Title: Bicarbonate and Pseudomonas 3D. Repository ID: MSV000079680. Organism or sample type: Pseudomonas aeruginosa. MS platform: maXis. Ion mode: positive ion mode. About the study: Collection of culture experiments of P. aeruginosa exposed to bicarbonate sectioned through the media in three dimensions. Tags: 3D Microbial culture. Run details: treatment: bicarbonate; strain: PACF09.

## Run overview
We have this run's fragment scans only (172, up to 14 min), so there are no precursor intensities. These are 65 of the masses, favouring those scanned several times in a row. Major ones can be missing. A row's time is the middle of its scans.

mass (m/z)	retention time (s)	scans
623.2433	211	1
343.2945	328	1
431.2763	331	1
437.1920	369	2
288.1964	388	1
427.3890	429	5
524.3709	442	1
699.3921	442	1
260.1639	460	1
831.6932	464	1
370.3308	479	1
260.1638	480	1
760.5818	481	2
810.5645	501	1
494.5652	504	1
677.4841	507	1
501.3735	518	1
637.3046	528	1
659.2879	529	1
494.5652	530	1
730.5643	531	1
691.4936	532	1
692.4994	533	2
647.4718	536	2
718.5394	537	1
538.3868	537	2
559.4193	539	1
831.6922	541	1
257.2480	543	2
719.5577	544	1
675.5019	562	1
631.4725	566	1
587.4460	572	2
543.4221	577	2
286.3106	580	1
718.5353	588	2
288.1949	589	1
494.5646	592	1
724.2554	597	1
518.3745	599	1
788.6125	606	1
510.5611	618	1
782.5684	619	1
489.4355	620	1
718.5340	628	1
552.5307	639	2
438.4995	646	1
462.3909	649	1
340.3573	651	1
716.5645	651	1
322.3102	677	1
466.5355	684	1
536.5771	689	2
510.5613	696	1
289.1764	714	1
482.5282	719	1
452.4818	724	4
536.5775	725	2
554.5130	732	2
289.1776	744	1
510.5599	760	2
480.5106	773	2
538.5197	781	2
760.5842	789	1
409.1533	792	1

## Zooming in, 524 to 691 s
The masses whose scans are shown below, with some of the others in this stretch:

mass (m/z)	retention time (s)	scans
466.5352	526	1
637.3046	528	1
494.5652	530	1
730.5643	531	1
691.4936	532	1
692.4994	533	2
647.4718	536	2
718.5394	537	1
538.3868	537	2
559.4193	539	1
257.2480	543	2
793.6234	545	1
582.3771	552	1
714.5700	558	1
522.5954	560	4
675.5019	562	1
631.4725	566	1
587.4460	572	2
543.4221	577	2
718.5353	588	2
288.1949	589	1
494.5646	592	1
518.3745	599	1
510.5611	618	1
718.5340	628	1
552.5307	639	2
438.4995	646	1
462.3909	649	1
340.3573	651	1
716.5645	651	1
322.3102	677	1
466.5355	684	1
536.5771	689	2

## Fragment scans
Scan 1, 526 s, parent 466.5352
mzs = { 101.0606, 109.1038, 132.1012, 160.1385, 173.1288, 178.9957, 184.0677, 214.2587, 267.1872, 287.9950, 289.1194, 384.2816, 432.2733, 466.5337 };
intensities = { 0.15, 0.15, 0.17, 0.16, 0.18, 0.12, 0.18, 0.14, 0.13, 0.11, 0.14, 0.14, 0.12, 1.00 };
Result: Tentative composition C32H68N+. Some main peaks are unassigned, so the spectrum may be mixed.

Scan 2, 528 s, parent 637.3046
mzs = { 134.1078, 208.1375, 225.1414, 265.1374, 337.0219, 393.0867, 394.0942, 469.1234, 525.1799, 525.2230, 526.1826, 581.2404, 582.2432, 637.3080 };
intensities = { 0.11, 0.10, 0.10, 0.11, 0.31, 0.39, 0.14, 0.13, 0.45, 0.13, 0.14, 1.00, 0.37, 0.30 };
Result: Neutral losses: C4H8 to 581.2404. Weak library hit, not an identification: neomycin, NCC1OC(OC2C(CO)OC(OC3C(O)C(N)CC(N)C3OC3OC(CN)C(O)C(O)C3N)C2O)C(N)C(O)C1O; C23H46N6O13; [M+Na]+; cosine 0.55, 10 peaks.

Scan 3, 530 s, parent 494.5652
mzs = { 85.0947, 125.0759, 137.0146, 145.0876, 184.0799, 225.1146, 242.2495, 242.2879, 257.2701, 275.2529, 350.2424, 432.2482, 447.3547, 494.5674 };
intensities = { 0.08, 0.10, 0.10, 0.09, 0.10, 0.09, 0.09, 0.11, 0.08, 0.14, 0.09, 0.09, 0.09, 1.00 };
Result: Tentative composition C34H72N+. This scan alone may not settle the call.

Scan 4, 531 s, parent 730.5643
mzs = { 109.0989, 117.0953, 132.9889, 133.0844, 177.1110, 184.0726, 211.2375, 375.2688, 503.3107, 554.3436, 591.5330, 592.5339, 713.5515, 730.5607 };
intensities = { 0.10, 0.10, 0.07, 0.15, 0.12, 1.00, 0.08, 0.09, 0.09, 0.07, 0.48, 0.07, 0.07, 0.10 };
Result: No confident match or formula.

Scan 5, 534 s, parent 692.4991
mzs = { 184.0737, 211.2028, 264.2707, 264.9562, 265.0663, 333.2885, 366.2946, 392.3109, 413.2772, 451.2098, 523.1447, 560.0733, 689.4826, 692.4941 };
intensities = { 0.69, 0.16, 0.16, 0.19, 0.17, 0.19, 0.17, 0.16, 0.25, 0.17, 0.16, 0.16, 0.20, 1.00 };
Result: Tentatively the lipid LPC 32:5 (C40H72NO7P, [M+H-H2O]+).

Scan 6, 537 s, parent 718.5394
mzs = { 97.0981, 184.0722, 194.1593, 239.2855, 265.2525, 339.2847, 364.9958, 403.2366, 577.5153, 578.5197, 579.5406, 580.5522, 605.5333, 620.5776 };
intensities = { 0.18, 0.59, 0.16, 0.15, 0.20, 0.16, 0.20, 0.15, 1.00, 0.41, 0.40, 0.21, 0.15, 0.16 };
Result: The ion is C39H77NO8P+.

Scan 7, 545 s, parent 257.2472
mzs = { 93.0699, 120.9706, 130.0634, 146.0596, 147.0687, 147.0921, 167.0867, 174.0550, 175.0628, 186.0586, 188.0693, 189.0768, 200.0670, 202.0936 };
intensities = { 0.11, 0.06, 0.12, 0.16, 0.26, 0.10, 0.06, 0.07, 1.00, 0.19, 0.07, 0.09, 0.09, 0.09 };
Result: Tentative composition C16H33O2+. Some main peaks are unassigned, so the spectrum may be mixed.

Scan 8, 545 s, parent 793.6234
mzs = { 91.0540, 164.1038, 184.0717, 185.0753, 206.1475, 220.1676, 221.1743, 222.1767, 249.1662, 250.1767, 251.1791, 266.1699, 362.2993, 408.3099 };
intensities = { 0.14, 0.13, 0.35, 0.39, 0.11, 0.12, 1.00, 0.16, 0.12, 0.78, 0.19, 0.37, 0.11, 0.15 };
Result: Fragments with one fitting formula: 91.0540 C7H7+.

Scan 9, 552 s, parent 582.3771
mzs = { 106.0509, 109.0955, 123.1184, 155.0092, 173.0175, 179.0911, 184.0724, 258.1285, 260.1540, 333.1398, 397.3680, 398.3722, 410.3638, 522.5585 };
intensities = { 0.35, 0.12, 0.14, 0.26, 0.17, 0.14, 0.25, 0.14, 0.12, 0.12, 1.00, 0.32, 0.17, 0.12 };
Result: Tentatively the lipid PS O-22:0 (C28H56NO9P, [M+H]+). Confidence 0.57.
Annotated peaks: m/z 106.0509 C3H8NO3+ | m/z 155.0092 C3H8O5P+ | m/z 179.0911 C7H15O5+ | m/z 184.0724 C5H15NO4P+ | m/z 258.1285 C19H16N+ | m/z 397.3680 C25H49O3+ | m/z 410.3638 C25H48NO3+

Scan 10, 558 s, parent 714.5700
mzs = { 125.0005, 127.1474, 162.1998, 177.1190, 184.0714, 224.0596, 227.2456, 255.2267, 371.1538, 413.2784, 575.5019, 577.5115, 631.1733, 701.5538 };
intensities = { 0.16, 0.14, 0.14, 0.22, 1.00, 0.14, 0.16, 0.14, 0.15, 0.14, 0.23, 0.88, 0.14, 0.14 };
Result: Fragments with one fitting formula: 127.1474 C9H19+.

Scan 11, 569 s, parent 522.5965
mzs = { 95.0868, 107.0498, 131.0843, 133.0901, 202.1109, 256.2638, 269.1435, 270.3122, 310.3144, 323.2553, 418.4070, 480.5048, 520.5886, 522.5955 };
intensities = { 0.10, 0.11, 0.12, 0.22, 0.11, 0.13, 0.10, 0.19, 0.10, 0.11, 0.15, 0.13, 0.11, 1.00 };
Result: Tentative composition C36H76N+.

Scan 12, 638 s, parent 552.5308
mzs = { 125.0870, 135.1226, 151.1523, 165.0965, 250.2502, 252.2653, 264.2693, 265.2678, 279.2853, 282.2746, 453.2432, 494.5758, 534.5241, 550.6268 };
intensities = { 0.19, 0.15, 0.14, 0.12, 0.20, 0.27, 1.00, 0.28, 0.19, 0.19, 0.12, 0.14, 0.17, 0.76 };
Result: Ion C35H70NO3+, likely [M+H]+ of C35H69NO3; structure open. Some main peaks are unassigned, so the spectrum may be mixed.

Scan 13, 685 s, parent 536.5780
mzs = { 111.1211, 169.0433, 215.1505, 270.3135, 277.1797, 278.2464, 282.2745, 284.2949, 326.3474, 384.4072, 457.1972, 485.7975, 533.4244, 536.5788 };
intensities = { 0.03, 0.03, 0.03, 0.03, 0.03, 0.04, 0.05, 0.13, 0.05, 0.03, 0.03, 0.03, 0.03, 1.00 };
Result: Tentative composition C36H74NO+. This scan alone may not settle the call.

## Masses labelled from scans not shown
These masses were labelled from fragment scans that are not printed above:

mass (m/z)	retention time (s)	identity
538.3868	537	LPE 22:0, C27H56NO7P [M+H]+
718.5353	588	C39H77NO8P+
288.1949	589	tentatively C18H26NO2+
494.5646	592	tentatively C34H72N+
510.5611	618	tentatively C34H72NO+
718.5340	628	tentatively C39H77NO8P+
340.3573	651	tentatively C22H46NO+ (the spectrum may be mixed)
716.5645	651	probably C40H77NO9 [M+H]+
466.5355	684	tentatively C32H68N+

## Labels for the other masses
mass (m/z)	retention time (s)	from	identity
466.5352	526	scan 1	tentatively C32H68N+ (the spectrum may be mixed)
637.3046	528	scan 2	unassigned
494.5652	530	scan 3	tentatively C34H72N+
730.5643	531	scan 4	unassigned
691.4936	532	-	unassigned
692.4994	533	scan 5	tentatively LPC 32:5, C40H72NO7P [M+H-H2O]+
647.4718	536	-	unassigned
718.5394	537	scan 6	probably C39H77NO8P+
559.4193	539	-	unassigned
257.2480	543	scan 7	tentatively C16H33O2+ (the spectrum may be mixed)
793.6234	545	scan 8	unassigned
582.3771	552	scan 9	tentatively PS O-22:0, C28H56NO9P [M+H]+
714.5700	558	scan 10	unassigned
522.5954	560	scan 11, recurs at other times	tentatively C36H76N+ (perhaps background, or a peak's tail)
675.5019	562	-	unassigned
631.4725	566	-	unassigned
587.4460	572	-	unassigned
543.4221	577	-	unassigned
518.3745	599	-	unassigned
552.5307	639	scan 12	probably C35H69NO3 [M+H]+ (the spectrum may be mixed)
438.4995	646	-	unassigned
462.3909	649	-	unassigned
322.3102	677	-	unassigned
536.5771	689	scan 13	tentatively C36H74NO+